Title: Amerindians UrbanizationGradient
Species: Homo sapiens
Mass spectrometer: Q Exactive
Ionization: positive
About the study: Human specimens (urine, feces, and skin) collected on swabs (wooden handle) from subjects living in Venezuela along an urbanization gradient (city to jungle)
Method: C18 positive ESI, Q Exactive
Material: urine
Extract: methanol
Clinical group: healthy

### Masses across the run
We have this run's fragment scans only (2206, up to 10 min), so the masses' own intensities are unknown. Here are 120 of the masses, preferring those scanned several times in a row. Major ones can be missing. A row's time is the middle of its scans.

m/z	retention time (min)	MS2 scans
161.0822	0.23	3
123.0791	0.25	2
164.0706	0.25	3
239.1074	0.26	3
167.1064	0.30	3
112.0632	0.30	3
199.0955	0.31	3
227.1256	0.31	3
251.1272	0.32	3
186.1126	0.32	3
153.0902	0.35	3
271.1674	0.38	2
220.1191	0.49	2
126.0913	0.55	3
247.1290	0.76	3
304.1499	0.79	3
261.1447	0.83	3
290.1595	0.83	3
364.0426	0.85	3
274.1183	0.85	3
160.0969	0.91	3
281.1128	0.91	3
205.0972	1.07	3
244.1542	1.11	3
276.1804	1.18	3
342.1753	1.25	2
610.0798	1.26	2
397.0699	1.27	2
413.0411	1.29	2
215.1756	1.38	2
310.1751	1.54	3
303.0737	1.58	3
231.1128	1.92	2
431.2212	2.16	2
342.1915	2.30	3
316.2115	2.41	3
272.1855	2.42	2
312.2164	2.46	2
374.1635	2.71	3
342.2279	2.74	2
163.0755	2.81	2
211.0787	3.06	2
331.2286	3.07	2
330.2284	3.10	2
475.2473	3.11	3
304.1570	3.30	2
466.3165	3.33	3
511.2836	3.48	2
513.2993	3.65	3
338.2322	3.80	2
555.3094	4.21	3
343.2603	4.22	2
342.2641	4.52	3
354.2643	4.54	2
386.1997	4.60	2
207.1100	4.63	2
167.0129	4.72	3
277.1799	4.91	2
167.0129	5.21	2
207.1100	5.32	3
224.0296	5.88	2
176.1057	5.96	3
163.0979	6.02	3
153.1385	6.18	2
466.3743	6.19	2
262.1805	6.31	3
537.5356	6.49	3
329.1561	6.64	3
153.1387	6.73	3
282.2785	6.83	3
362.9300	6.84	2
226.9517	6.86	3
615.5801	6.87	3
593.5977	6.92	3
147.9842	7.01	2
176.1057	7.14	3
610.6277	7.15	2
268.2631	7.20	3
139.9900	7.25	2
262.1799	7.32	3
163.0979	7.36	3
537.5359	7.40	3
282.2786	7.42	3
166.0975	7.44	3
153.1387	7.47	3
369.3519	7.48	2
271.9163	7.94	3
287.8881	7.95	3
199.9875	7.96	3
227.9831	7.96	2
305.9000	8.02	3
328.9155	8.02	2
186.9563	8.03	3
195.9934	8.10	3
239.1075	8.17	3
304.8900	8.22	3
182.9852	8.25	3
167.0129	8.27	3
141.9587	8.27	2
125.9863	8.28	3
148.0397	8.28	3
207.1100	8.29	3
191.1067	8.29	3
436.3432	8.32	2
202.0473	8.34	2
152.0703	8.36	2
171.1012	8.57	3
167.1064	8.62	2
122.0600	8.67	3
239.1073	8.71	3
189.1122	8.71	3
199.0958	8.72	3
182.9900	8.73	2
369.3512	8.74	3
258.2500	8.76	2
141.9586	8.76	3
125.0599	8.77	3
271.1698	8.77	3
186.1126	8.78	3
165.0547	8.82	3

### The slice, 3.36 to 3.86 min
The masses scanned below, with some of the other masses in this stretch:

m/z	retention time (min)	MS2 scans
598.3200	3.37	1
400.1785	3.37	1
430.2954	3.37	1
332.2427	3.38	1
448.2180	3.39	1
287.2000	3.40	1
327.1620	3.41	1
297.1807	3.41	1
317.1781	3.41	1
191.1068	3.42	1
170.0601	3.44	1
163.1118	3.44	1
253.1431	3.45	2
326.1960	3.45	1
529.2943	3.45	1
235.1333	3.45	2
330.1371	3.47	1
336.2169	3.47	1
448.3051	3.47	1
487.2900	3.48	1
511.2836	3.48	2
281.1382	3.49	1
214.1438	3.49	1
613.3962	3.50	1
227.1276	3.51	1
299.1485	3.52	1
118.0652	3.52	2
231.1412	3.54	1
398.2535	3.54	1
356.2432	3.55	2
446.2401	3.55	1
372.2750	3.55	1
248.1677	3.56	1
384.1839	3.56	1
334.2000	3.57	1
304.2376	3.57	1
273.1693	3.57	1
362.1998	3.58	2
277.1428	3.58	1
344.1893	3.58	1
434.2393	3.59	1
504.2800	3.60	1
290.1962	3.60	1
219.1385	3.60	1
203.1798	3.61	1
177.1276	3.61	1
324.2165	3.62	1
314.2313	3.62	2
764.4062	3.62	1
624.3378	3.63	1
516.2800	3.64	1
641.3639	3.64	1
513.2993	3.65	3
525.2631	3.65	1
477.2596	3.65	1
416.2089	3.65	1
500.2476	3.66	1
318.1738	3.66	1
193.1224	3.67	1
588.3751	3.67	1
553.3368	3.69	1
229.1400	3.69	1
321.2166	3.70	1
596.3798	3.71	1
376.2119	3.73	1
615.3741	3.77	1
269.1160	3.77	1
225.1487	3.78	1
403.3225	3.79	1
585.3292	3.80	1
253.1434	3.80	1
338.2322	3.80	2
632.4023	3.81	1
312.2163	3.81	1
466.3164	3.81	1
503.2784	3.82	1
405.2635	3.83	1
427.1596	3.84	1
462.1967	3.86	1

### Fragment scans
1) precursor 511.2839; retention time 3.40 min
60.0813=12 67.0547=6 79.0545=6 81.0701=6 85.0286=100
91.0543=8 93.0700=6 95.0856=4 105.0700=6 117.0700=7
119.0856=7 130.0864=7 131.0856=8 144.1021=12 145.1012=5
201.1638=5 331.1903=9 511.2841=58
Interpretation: Fragments with one fitting formula: 145.1012 C11H13+, 144.1021 C7H14NO2+, 131.0856 C10H11+, 130.0864 C6H12NO2+, 119.0856 C9H11+, 117.0700 C9H9+, 105.0700 C8H9+, 93.0700 C7H9+, 91.0543 C7H7+, 85.0286 C4H5O2+, 81.0701 C6H9+, 79.0545 C6H7+, 67.0547 C5H7+, 60.0813 C3H10N+. Commonly read as 85.0286 (the acylcarnitine marker), though other structures fit. Tentative formulas, best first: C26H43N2O6S+ 0.34. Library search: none.

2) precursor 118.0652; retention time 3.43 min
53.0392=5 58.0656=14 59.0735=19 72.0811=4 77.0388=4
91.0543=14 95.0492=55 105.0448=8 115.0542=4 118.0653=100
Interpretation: The ion is C8H8N+.

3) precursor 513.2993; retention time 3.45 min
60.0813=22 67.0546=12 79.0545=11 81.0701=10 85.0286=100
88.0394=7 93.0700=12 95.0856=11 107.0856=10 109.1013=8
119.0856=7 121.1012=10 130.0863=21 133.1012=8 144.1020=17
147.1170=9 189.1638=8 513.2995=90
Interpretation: Fragments with one fitting formula: 147.1170 C11H15+, 133.1012 C10H13+, 121.1012 C9H13+, 119.0856 C9H11+, 109.1013 C8H13+, 107.0856 C8H11+, 95.0856 C7H11+, 93.0700 C7H9+, 88.0394 C3H6NO2+, 85.0286 C4H5O2+, 81.0701 C6H9+, 79.0545 C6H7+, 67.0546 C5H7+, 60.0813 C3H10N+. Commonly read as 85.0286 (the acylcarnitine marker), though other structures fit. Tentative formulas, best first: C26H45N2O6S+ 0.39. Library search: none.

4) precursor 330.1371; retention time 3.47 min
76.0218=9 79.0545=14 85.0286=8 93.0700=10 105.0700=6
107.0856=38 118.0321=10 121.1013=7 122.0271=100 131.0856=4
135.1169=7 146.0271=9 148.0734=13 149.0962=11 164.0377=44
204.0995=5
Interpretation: C15H24NO5S+; most likely C15H23NO5S as [M+H]+. No structure assigned. Estimated probability 0.90.
Peaks:
- 76.0218 = C2H6NS+
- 79.0545 = C6H7+
- 85.0286 = C4H5O2+
- 93.0700 = C7H9+
- 105.0700 = C8H9+
- 107.0856 = C8H11+
- 118.0321 = C4H8NOS+
- 121.1013 = C9H13+
- 122.0271 = C3H8NO2S+
- 131.0856 = C10H11+ (loss of C5H13NO5S)
- 135.1169 = C10H15+ (loss of C5H9NO5S)
- 146.0271 = C5H8NO2S+ (loss of C10H16O3)
- 149.0962 = C10H13O+ (loss of C5H11NO4S)
- 164.0377 = C5H10NO3S+ (loss of C10H14O2)

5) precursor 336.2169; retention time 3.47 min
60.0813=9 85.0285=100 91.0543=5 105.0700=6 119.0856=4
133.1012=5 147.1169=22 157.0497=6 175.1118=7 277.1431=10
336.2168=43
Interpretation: The ion is C19H30NO4+. Estimated probability 1.00. Class: Fatty Acyls.
Peaks:
- 60.0813 = C3H10N+
- 85.0285 = C4H5O2+
- 91.0543 = C7H7+
- 105.0700 = C8H9+
- 119.0856 = C9H11+
- 133.1012 = C10H13+
- 147.1169 = C11H15+ (loss of C8H15NO4)
- 157.0497 = C7H9O4+ (loss of C12H21N)
- 175.1118 = C12H15O+ (loss of C7H15NO3)
- 277.1431 = C16H21O4+ (loss of C3H9N)
- 336.2168 = C19H30NO4+ precursor

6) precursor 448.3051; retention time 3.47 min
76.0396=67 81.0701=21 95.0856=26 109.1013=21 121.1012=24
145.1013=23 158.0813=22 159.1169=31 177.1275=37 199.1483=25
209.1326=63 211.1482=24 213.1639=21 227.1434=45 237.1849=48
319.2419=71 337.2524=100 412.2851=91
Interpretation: [M+H-H2O]+, C26H43NO6, CC(CCC(=O)NCC(=O)O)C1CCC2C3C(O)CC4CC(O)CCC4(C)C3CC(O)C12C, glycocholic acid [level 2].
Peaks:
- 76.0396 = C2H6NO2+
- 81.0701 = C6H9+
- 95.0856 = C7H11+
- 109.1013 = C8H13+
- 121.1012 = C9H13+
- 145.1013 = C11H13+
- 158.0813 = C7H12NO3+ from *C(C)CCC(=O)NCC(=O)O
- 159.1169 = C12H15+
- 199.1483 = C15H19+
- 209.1326 = C16H17+
- 211.1482 = C16H19+
- 213.1639 = C16H21+
- 227.1434 = C16H19O+
- 319.2419 = C24H31+
- 337.2524 = C24H33O+
- 412.2851 = C26H38NO3+ (loss of 2 H2O)

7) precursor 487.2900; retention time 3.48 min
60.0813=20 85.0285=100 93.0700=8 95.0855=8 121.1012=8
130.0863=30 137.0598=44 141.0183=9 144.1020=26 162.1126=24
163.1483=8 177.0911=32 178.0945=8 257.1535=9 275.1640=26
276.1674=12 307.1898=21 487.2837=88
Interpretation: Fragments with one fitting formula: 163.1483 C12H19+, 121.1012 C9H13+, 95.0855 C7H11+, 93.0700 C7H9+, 85.0285 C4H5O2+, 60.0813 C3H10N+. Commonly read as 85.0285 (the acylcarnitine marker), though other structures fit. No formula scored well. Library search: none.

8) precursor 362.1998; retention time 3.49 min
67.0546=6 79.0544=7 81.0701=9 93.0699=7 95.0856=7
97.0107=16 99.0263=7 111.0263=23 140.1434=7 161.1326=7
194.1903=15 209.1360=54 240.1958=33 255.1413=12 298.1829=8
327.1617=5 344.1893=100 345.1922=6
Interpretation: C17H32NO5S+; most likely C17H31NO5S as [M+H]+. No structure assigned. Estimated probability 0.86.
Peaks:
- 67.0546 = C5H7+
- 79.0544 = C6H7+
- 81.0701 = C6H9+
- 93.0699 = C7H9+
- 95.0856 = C7H11+
- 97.0107 = C5H5S+
- 99.0263 = C5H7S+
- 111.0263 = C6H7S+
- 140.1434 = C9H18N+
- 161.1326 = C12H17+
- 194.1903 = C13H24N+ (loss of C4H8O5S)
- 209.1360 = C13H21S+ (loss of C4H11NO5)
- 240.1958 = C14H26NO2+ (loss of C3H6O3S)
- 255.1413 = C14H23O2S+ (loss of C3H9NO3)
- 298.1829 = C16H28NO2S+ (loss of CH2O2 + H2O)
- 327.1617 = C17H27O4S+ (loss of H2O + NH3)
- 344.1893 = C17H30NO4S+ (loss of H2O)

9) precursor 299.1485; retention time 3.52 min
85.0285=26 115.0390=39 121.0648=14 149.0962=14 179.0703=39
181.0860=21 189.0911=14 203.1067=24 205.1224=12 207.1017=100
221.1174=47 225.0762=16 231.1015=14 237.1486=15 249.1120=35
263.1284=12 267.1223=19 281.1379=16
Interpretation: C15H23O6+; most likely C15H22O6 as [M+H]+. No structure assigned. Estimated probability 0.95.
Peaks:
- 85.0285 = C4H5O2+
- 115.0390 = C5H7O3+ (loss of C10H16O3)
- 121.0648 = C8H9O+ (loss of C7H14O5)
- 149.0962 = C10H13O+ (loss of C5H10O5)
- 179.0703 = C10H11O3+ (loss of C5H12O3)
- 181.0860 = C10H13O3+ (loss of C5H10O3)
- 189.0911 = C12H13O2+
- 203.1067 = C13H15O2+
- 205.1224 = C13H17O2+ (loss of C2H6O4)
- 207.1017 = C12H15O3+ (loss of C3H8O3)
- 221.1174 = C13H17O3+ (loss of C2H6O3)
- 225.0762 = C11H13O5+ (loss of C4H10O)
- 231.1015 = C14H15O3+
- 237.1486 = C14H21O3+ (loss of CH2O3)
- 249.1120 = C14H17O4+
- 263.1284 = C15H19O4+ (loss of 2 H2O)
- 267.1223 = C14H19O5+ (loss of CH4O)
- 281.1379 = C15H21O5+ (loss of H2O)

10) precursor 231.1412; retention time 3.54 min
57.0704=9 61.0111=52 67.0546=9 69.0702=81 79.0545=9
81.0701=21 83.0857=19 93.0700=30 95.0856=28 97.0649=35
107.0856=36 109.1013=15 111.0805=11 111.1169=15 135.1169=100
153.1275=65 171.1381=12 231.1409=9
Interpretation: The ion is C12H23O2S+. Estimated probability 0.99.
Peaks:
- 57.0704 = C4H9+ (loss of C8H14O2S)
- 61.0111 = C2H5S+ (loss of C10H18O2)
- 67.0546 = C5H7+ (loss of C7H16O2S)
- 69.0702 = C5H9+ (loss of C7H14O2S)
- 79.0545 = C6H7+
- 81.0701 = C6H9+ (loss of C6H14O2S)
- 83.0857 = C6H11+ (loss of C6H12O2S)
- 93.0700 = C7H9+
- 95.0856 = C7H11+ (loss of C5H12O2S)
- 97.0649 = C6H9O+ (loss of C6H14OS)
- 107.0856 = C8H11+
- 109.1013 = C8H13+ (loss of C4H10O2S)
- 111.0805 = C7H11O+ (loss of C5H12OS)
- 111.1169 = C8H15+ (loss of C4H8O2S)
- 135.1169 = C10H15+
- 153.1275 = C10H17O+ (loss of C2H6OS)
- 171.1381 = C10H19O2+ (loss of C2H4S)
- 231.1409 = C12H23O2S+ precursor

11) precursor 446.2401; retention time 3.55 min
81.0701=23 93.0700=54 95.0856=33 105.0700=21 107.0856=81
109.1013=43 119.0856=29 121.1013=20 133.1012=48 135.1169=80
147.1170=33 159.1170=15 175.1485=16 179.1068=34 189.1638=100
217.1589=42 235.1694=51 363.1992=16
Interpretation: C21H36NO9+; most likely C21H32O9 as [M+NH4]+. No structure assigned. Estimated probability 0.97. Class: Prenol lipids.
Peaks:
- 81.0701 = C6H9+
- 93.0700 = C7H9+
- 95.0856 = C7H11+
- 105.0700 = C8H9+
- 107.0856 = C8H11+
- 109.1013 = C8H13+
- 119.0856 = C9H11+
- 121.1013 = C9H13+
- 133.1012 = C10H13+
- 135.1169 = C10H15+
- 147.1170 = C11H15+
- 159.1170 = C12H15+
- 175.1485 = C13H19+
- 179.1068 = C11H15O2+
- 189.1638 = C14H21+
- 217.1589 = C15H21O+
- 235.1694 = C15H23O2+

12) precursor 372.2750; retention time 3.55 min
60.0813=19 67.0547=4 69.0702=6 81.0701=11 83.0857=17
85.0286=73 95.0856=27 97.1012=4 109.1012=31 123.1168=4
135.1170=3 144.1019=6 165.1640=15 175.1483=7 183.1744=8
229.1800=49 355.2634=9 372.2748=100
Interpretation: Level 3: CAR 13:1;O | C20H37NO5 | [M+H]+. Only the carbons, unsaturation and extra oxygens of the chain are known.
Peaks:
- 60.0813 = C3H10N+
- 67.0547 = C5H7+
- 69.0702 = C5H9+
- 81.0701 = C6H9+
- 83.0857 = C6H11+
- 85.0286 = C4H5O2+
- 95.0856 = C7H11+
- 97.1012 = C7H13+
- 109.1012 = C8H13+
- 123.1168 = C9H15+
- 135.1170 = C10H15+
- 144.1019 = C7H14NO2+
- 165.1640 = C12H21+
- 175.1483 = C13H19+
- 183.1744 = C12H23O+ (loss of C8H15NO4)
- 229.1800 = C13H25O3+ (loss of C7H13NO2)
- 372.2748 = C20H38NO5+ precursor

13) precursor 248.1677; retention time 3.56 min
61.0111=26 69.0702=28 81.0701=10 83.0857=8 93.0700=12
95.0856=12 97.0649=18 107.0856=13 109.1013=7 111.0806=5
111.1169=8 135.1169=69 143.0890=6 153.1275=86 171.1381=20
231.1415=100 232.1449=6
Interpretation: The ion is C12H26NO2S+. Estimated probability 0.98.
Peaks:
- 61.0111 = C2H5S+ (loss of C10H21NO2)
- 69.0702 = C5H9+ (loss of C7H17NO2S)
- 81.0701 = C6H9+
- 83.0857 = C6H11+ (loss of C6H15NO2S)
- 93.0700 = C7H9+
- 95.0856 = C7H11+
- 97.0649 = C6H9O+
- 107.0856 = C8H11+
- 109.1013 = C8H13+
- 111.0806 = C7H11O+
- 111.1169 = C8H15+ (loss of C4H11NO2S)
- 135.1169 = C10H15+
- 143.0890 = C8H15S+ (loss of C4H11NO2)
- 153.1275 = C10H17O+
- 171.1381 = C10H19O2+ (loss of C2H7NS)
- 231.1415 = C12H23O2S+ (loss of NH3)

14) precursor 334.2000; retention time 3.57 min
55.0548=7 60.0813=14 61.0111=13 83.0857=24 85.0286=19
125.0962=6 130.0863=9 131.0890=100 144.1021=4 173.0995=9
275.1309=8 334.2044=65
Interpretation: Fragments with one fitting formula: 85.0286 C4H5O2+, 83.0857 C6H11+, 60.0813 C3H10N+, 55.0548 C4H7+. Commonly read as 85.0286 (the acylcarnitine marker), though other structures fit. No formula scored well. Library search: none.

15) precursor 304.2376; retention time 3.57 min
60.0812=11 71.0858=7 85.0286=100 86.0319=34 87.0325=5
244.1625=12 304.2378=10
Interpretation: Fragments with one fitting formula: 85.0286 C4H5O2+, 71.0858 C5H11+, 60.0812 C3H10N+. Commonly read as 85.0286 (the acylcarnitine marker), though other structures fit. No formula scored well. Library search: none.

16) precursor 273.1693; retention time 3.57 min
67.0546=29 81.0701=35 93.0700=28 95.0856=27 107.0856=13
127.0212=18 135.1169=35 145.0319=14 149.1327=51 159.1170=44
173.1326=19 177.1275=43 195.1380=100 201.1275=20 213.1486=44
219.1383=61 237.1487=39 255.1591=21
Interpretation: C14H25O5+; most likely C14H24O5 as [M+H]+. No structure assigned. Estimated probability 0.88.
Peaks:
- 67.0546 = C5H7+
- 81.0701 = C6H9+ (loss of C8H16O5)
- 93.0700 = C7H9+ (loss of C7H16O5)
- 95.0856 = C7H11+ (loss of C7H14O5)
- 107.0856 = C8H11+ (loss of C6H14O5)
- 135.1169 = C10H15+ (loss of C4H10O5)
- 149.1327 = C11H17+ (loss of C3H8O5)
- 159.1170 = C12H15+
- 173.1326 = C13H17+
- 177.1275 = C12H17O+
- 195.1380 = C12H19O2+ (loss of C2H6O3)
- 201.1275 = C14H17O+
- 213.1486 = C12H21O3+ (loss of C2H4O2)
- 219.1383 = C14H19O2+ (loss of 3 H2O)
- 237.1487 = C14H21O3+ (loss of 2 H2O)
- 255.1591 = C14H23O4+ (loss of H2O)
Candidates for C14H24O5 [M+H]+, with the chance of each:
- 8-[5-(carboxymethyl)oxolan-2-yl]octanoic acid, O=C(O)CCCCCCCC1CCC(CC(=O)O)O1 0.34
- not listed 0.66

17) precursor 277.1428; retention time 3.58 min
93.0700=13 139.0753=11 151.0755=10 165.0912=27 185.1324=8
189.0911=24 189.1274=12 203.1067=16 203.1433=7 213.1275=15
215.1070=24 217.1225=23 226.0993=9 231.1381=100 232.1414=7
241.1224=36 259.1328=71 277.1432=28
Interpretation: C16H21O4+; most likely C16H20O4 as [M+H]+. No structure assigned. Estimated probability 0.85.
Peaks:
- 93.0700 = C7H9+ (loss of C9H12O4)
- 139.0753 = C8H11O2+ (loss of C8H10O2)
- 151.0755 = C9H11O2+ (loss of C7H10O2)
- 165.0912 = C10H13O2+ (loss of C6H8O2)
- 185.1324 = C14H17+ (loss of C2H4O4)
- 189.0911 = C12H13O2+ (loss of C4H8O2)
- 189.1274 = C13H17O+ (loss of C3H4O3)
- 203.1067 = C13H15O2+ (loss of C3H6O2)
- 203.1433 = C14H19O+ (loss of C2H2O3)
- 213.1275 = C15H17O+ (loss of CH2O2 + H2O)
- 215.1070 = C14H15O2+ (loss of C2H6O2)
- 217.1225 = C14H17O2+ (loss of C2H4O2)
- 231.1381 = C15H19O2+ (loss of CH2O2)
- 241.1224 = C16H17O2+ (loss of 2 H2O)
- 259.1328 = C16H19O3+ (loss of H2O)
- 277.1432 = C16H21O4+ precursor
Candidates, with the chance of each:
- CC1=C(C)C(=O)C(CCC2(C)CCC(=O)O2)=C(C)C1=O as [M+H]+ 0.21
- CC(=CCC1=C(C)C(=O)C(C)=C(C)C1=O)CCC(=O)O as [M+H]+ 0.16
- Tocopheronic acid, CC1=C(C)C(=O)C(CCC(C)(O)CCC(=O)O)=C(C)C1=O as [M+H-H2O]+ 0.07
- not listed 0.56

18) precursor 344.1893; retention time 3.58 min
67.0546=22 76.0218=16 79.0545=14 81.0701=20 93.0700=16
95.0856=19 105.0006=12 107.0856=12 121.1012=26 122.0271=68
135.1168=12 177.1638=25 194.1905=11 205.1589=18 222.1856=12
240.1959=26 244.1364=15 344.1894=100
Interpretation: Comes out with scan 8, and together they fit one molecule, C17H31NO5S, as [M+H]+ there and [M+H-H2O]+ here. That would make the ion C17H30NO4S+.
Peaks:
- 67.0546 = C5H7+
- 76.0218 = C2H6NS+
- 79.0545 = C6H7+
- 81.0701 = C6H9+
- 93.0700 = C7H9+
- 95.0856 = C7H11+
- 105.0006 = C3H5O2S+
- 107.0856 = C8H11+
- 121.1012 = C9H13+
- 122.0271 = C3H8NO2S+
- 135.1168 = C10H15+
- 177.1638 = C13H21+ (loss of C4H9NO4S)
- 194.1905 = C13H24N+ (loss of C4H6O4S)
- 205.1589 = C14H21O+ (loss of C3H9NO3S)
- 222.1856 = C14H24NO+ (loss of C3H6O3S)
- 240.1959 = C14H26NO2+ (loss of C3H4O2S)
- 244.1364 = C12H22NO2S+ (loss of C5H8O2)
- 344.1894 = C17H30NO4S+ precursor

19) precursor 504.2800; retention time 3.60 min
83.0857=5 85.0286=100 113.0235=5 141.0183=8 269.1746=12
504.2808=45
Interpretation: Ion formula probably C24H42NO10+. Estimated probability 0.81.
Peaks:
- 83.0857 = C6H11+
- 85.0286 = C4H5O2+
- 113.0235 = C5H5O3+
- 141.0183 = C6H5O4+
- 269.1746 = C15H25O4+
- 504.2808 = C24H42NO10+ precursor

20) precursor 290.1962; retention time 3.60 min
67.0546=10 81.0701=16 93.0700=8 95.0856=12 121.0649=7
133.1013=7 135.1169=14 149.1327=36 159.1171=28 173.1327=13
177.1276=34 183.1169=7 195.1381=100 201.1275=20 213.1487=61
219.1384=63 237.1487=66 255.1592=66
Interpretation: Comes out with scan 16, and the two masses fit one molecule, C14H24O5, as [M+H]+ there and [M+NH4]+ here. That would make the ion C14H28NO5+.
Peaks:
- 81.0701 = C6H9+
- 93.0700 = C7H9+
- 95.0856 = C7H11+ (loss of C7H17NO5)
- 121.0649 = C8H9O+
- 133.1013 = C10H13+
- 135.1169 = C10H15+
- 149.1327 = C11H17+
- 159.1171 = C12H15+
- 173.1327 = C13H17+
- 177.1276 = C12H17O+
- 195.1381 = C12H19O2+
- 201.1275 = C14H17O+
- 213.1487 = C12H21O3+ (loss of C2H7NO2)
- 219.1384 = C14H19O2+
- 237.1487 = C14H21O3+ (loss of 2 H2O + NH3)
- 255.1592 = C14H23O4+ (loss of H2O + NH3)

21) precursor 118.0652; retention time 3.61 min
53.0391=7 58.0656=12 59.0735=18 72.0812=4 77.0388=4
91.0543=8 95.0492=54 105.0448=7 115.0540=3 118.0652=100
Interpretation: The ion is C8H8N+.

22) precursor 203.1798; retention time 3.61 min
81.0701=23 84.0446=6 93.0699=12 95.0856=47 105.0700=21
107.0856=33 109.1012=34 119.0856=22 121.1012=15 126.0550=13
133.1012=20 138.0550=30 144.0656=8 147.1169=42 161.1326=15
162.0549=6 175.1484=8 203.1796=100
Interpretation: The ion is C15H23+. Estimated probability 1.00.
Peaks:
- 81.0701 = C6H9+ (loss of C9H14)
- 93.0699 = C7H9+ (loss of C8H14)
- 95.0856 = C7H11+ (loss of C8H12)
- 105.0700 = C8H9+ (loss of C7H14)
- 107.0856 = C8H11+ (loss of C7H12)
- 109.1012 = C8H13+ (loss of C7H10)
- 119.0856 = C9H11+ (loss of C6H12)
- 121.1012 = C9H13+ (loss of C6H10)
- 133.1012 = C10H13+ (loss of C5H10)
- 147.1169 = C11H15+ (loss of C4H8)
- 161.1326 = C12H17+ (loss of C3H6)
- 175.1484 = C13H19+ (loss of C2H4)
- 203.1796 = C15H23+ precursor

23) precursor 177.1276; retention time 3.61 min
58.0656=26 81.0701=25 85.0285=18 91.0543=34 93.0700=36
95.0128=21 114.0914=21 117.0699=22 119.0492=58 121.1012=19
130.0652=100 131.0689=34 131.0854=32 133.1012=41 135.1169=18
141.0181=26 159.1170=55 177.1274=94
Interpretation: The ion is C12H17O+. Estimated probability 1.00.
Peaks:
- 81.0701 = C6H9+ (loss of C6H8O)
- 91.0543 = C7H7+ (loss of C5H10O)
- 93.0700 = C7H9+ (loss of C5H8O)
- 117.0699 = C9H9+ (loss of C3H8O)
- 119.0492 = C8H7O+ (loss of C4H10)
- 121.1012 = C9H13+ (loss of C3H4O)
- 131.0854 = C10H11+ (loss of C2H6O)
- 133.1012 = C10H13+ (loss of C2H4O)
- 135.1169 = C10H15+ (loss of C2H2O)
- 159.1170 = C12H15+ (loss of H2O)
- 177.1274 = C12H17O+ precursor

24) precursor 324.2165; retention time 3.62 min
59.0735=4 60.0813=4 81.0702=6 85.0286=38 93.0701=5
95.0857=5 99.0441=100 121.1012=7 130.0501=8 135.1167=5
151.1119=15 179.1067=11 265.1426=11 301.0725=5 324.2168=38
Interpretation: The ion is C18H30NO4+. Estimated probability 0.99.
Peaks:
- 60.0813 = C3H10N+
- 81.0702 = C6H9+
- 85.0286 = C4H5O2+
- 93.0701 = C7H9+
- 95.0857 = C7H11+
- 99.0441 = C5H7O2+
- 121.1012 = C9H13+
- 130.0501 = C5H8NO3+ (loss of C13H22O)
- 135.1167 = C10H15+ (loss of C8H15NO4)
- 151.1119 = C10H15O+ (loss of C8H15NO3)
- 179.1067 = C11H15O2+ (loss of C7H15NO2)
- 265.1426 = C15H21O4+ (loss of C3H9N)
- 324.2168 = C18H30NO4+ precursor

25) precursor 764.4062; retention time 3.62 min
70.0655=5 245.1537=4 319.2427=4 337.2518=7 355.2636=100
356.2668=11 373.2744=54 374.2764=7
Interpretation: C36H62NO16+; most likely C36H58O16 as [M+NH4]+. No structure assigned. Estimated probability 0.96. Class: Steroids and steroid derivatives.
Peaks:
- 245.1537 = C16H21O2+
- 319.2427 = C24H31+
- 337.2518 = C24H33O+
- 355.2636 = C24H35O2+
- 373.2744 = C24H37O3+
Candidates for C36H58O16 [M+NH4]+, with the chance of each:
- CC(CCC(=O)O)C1CCC2C3C(O)CC4CC(OC5OC(C(=O)O)C(O)C(OC6OC(CO)C(O)C(O)C6O)C5O)CCC4(C)C3CC(O)C12C (in silico) 0.06
- CC(CCC(=O)O)C1CCC2C3C(O)CC4CC(OC5OC(C(=O)O)C(OC6OC(CO)C(O)C(O)C6O)C(O)C5O)CCC4(C)C3CC(O)C12C (in silico) 0.05
- not listed 0.89

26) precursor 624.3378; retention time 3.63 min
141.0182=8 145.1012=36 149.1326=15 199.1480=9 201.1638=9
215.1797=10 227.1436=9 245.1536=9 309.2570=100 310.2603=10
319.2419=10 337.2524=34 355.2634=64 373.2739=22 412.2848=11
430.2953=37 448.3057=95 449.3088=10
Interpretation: C32H50NO11+; most likely C32H49NO11 as [M+H]+. No structure assigned. Estimated probability 0.94. Class: Steroids and steroid derivatives.
Peaks:
- 141.0182 = C6H5O4+
- 145.1012 = C11H13+
- 149.1326 = C11H17+
- 199.1480 = C15H19+
- 201.1638 = C15H21+
- 215.1797 = C16H23+
- 227.1436 = C16H19O+
- 245.1536 = C16H21O2+
- 309.2570 = C23H33+
- 319.2419 = C24H31+
- 337.2524 = C24H33O+
- 355.2634 = C24H35O2+
- 373.2739 = C24H37O3+
- 412.2848 = C26H38NO3+
- 430.2953 = C26H40NO4+ (loss of C6H10O7)
- 448.3057 = C26H42NO5+ (loss of C6H8O6)

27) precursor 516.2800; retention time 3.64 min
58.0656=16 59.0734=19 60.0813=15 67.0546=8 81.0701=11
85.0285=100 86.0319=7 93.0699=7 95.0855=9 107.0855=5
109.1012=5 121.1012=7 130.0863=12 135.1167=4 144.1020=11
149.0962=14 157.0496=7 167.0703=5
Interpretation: Ion formula probably C25H42NO10+. Estimated probability 0.63.
Peaks:
- 58.0656 = C3H8N+
- 60.0813 = C3H10N+
- 67.0546 = C5H7+
- 81.0701 = C6H9+
- 85.0285 = C4H5O2+
- 93.0699 = C7H9+
- 95.0855 = C7H11+
- 107.0855 = C8H11+
- 109.1012 = C8H13+
- 121.1012 = C9H13+
- 130.0863 = C6H12NO2+
- 135.1167 = C10H15+
- 144.1020 = C7H14NO2+
- 149.0962 = C10H13O+
- 157.0496 = C7H9O4+
- 167.0703 = C9H11O3+

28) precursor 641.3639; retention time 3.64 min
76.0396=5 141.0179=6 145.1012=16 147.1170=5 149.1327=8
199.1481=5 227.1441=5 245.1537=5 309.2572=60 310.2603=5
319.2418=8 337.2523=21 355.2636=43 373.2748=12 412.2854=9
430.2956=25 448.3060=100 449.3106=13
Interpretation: Comes out with scan 26, and together they fit one molecule, C32H49NO11, as [M+H]+ there and [M+NH4]+ here. So this ion is probably C32H53N2O11+.
Peaks:
- 76.0396 = C2H6NO2+
- 141.0179 = C6H5O4+
- 145.1012 = C11H13+
- 147.1170 = C11H15+
- 149.1327 = C11H17+
- 199.1481 = C15H19+
- 227.1441 = C16H19O+
- 245.1537 = C16H21O2+
- 309.2572 = C23H33+
- 319.2418 = C24H31+
- 337.2523 = C24H33O+
- 355.2636 = C24H35O2+
- 373.2748 = C24H37O3+
- 412.2854 = C26H38NO3+
- 430.2956 = C26H40NO4+
- 448.3060 = C26H42NO5+ (loss of C6H11NO6)
Candidates for C32H49NO11 [M+NH4]+, with the chance of each:
- CC(CCC(=O)NCC(=O)O)C1CCC2C3CCC4CC(OC(=O)C(O)C(O)C(O)C(O)C=O)CCC4(C)C3CC(=O)C12C (in silico) 0.08
- CC(CCC(=O)NCC(=O)O)C1CCC2C3CCC4CC(OC5OC(C(=O)O)C(O)C(O)C5O)CCC4(C)C3CC(=O)C12C (in silico) 0.06
- not listed 0.86

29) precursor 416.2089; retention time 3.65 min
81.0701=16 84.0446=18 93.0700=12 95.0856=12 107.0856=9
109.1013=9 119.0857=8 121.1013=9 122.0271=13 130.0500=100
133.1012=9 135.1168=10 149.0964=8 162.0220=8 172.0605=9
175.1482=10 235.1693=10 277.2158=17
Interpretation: C20H34NO6S+; most likely C20H33NO6S as [M+H]+. No structure assigned. Estimated probability 0.74. Class: Carboxylic acids and derivatives.
Peaks:
- 81.0701 = C6H9+
- 84.0446 = C4H6NO+
- 93.0700 = C7H9+
- 95.0856 = C7H11+
- 107.0856 = C8H11+
- 109.1013 = C8H13+
- 119.0857 = C9H11+
- 121.1013 = C9H13+
- 122.0271 = C3H8NO2S+
- 130.0500 = C5H8NO3+
- 133.1012 = C10H13+
- 135.1168 = C10H15+
- 149.0964 = C10H13O+
- 162.0220 = C5H8NO3S+
- 172.0605 = C7H10NO4+
- 175.1482 = C13H19+
- 235.1693 = C15H23O2+ (loss of C5H11NO4S)
- 277.2158 = C18H29O2+ (loss of C2H5NO4S)

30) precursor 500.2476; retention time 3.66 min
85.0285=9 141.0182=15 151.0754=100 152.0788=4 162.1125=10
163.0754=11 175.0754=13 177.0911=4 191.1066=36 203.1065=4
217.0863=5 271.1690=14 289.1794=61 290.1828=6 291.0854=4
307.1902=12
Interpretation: C24H38NO10+; most likely C24H34O10 as [M+NH4]+. No structure assigned. Estimated probability 0.99.
Peaks:
- 85.0285 = C4H5O2+
- 141.0182 = C6H5O4+
- 151.0754 = C9H11O2+
- 162.1125 = C7H16NO3+
- 163.0754 = C10H11O2+
- 175.0754 = C11H11O2+
- 177.0911 = C11H13O2+
- 191.1066 = C12H15O2+
- 203.1065 = C13H15O2+
- 217.0863 = C13H13O3+
- 271.1690 = C18H23O2+
- 289.1794 = C18H25O3+
- 307.1902 = C18H27O4+ (loss of C6H11NO6)

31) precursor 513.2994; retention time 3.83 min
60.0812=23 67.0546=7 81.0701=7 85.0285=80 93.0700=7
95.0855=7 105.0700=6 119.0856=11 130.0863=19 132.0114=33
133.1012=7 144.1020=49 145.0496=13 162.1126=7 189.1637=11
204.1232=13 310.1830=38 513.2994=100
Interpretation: Fragments with one fitting formula: 133.1012 C10H13+, 119.0856 C9H11+, 105.0700 C8H9+, 95.0855 C7H11+, 93.0700 C7H9+, 85.0285 C4H5O2+, 81.0701 C6H9+, 67.0546 C5H7+, 60.0812 C3H10N+. Commonly read as 85.0285 (the acylcarnitine marker), though other structures fit. Tentative formulas, best first: C26H45N2O6S+ 0.41. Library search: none.

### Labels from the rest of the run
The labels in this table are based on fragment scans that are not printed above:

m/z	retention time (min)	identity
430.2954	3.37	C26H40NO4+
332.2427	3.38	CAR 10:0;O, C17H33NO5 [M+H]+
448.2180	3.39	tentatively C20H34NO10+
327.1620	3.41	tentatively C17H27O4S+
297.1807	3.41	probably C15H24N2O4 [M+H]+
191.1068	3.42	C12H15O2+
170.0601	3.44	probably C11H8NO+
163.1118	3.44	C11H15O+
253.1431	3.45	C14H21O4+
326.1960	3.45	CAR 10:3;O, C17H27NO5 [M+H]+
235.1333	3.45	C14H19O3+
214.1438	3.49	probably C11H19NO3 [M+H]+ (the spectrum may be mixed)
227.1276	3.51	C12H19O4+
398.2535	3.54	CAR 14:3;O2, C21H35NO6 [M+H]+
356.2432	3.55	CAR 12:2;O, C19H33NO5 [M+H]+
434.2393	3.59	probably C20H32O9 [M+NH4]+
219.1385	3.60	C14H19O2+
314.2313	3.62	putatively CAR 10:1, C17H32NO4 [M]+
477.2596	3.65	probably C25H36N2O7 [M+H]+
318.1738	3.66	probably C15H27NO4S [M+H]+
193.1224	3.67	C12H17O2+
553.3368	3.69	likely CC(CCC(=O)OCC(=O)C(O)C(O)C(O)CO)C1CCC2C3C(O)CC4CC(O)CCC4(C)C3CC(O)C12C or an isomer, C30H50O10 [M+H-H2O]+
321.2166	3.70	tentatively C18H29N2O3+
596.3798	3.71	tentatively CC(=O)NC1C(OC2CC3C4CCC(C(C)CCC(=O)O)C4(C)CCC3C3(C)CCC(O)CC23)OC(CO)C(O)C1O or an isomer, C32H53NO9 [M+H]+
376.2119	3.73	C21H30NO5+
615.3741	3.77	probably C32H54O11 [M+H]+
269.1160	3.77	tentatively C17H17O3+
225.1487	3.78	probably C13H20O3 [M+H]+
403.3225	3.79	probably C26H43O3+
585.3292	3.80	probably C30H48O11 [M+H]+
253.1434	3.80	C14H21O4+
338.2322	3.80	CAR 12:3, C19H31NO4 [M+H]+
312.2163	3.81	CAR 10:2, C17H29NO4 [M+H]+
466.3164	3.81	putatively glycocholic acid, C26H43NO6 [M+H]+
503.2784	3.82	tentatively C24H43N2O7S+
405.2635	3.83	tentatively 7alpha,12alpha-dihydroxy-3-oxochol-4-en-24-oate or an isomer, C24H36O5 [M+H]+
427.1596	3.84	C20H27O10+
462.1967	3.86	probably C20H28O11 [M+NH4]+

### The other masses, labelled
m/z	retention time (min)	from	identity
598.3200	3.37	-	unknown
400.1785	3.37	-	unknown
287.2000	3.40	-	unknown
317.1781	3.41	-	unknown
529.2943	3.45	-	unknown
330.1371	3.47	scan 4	probably C15H23NO5S [M+H]+
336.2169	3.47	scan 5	C19H30NO4+
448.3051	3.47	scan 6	putatively glycocholic acid, C26H43NO6 [M+H-H2O]+
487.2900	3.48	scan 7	unknown
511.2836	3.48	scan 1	unknown
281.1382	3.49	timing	probably [M+H-H2O]+ of the molecule that gives 299.1485 (C15H22O6)
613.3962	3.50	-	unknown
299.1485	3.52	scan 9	probably C15H22O6 [M+H]+
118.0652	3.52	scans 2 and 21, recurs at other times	probably C8H8N+ (perhaps background, or a peak's tail)
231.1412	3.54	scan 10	C12H23O2S+
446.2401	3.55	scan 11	probably C21H32O9 [M+NH4]+
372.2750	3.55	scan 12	CAR 13:1;O, C20H37NO5 [M+H]+
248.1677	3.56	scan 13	C12H26NO2S+
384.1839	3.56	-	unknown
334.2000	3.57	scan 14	unknown
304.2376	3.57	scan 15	unknown
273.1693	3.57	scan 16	probably C14H24O5 [M+H]+
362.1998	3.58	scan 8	probably C17H31NO5S [M+H]+
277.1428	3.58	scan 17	probably C16H20O4 [M+H]+
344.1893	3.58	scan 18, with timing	probably [M+H-H2O]+ of the molecule that gives 362.1998 (C17H31NO5S)
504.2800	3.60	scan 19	tentatively C24H42NO10+
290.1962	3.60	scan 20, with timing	probably [M+NH4]+ of the molecule that gives 273.1693 (C14H24O5)
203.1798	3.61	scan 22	C15H23+
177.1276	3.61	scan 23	C12H17O+
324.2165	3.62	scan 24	C18H30NO4+
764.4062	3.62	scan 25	probably C36H58O16 [M+NH4]+
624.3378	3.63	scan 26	probably C32H49NO11 [M+H]+
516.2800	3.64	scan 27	tentatively C25H42NO10+
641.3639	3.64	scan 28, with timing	probably [M+NH4]+ of the molecule that gives 624.3378 (C32H49NO11)
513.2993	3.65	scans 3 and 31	unknown
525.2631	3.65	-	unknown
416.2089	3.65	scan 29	probably C20H33NO6S [M+H]+
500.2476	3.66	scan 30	probably C24H34O10 [M+NH4]+
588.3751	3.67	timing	probably [M+NH4]+ of the molecule that gives 553.3368 (C30H50O10)
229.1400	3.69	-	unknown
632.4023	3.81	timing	probably [M+NH4]+ of the molecule that gives 615.3741 (C32H54O11)

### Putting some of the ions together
- At 3.52 min, 2 masses probably come from one molecule, C15H22O6: 299.1485 [M+H]+ and 281.1382 [M+H-H2O]+.
- At 3.57 min, 2 masses probably come from one molecule, C14H24O5: 273.1693 [M+H]+ and 290.1962 [M+NH4]+.
- At 3.58 min, 2 masses probably come from one molecule, C17H31NO5S: 362.1998 [M+H]+ and 344.1893 [M+H-H2O]+.
- At 3.63 min, 2 masses probably come from one molecule, C32H49NO11: 624.3378 [M+H]+ and 641.3639 [M+NH4]+.
- At 3.69 min, 2 masses probably come from one molecule, likely CC(CCC(=O)OCC(=O)C(O)C(O)C(O)CO)C1CCC2C3C(O)CC4CC(O)CCC4(C)C3CC(O)C12C or an isomer (C30H50O10): 553.3368 [M+H-H2O]+ and 588.3751 [M+NH4]+.
- At 3.77 min, 2 masses probably come from one molecule, C32H54O11: 615.3741 [M+H]+ and 632.4023 [M+NH4]+.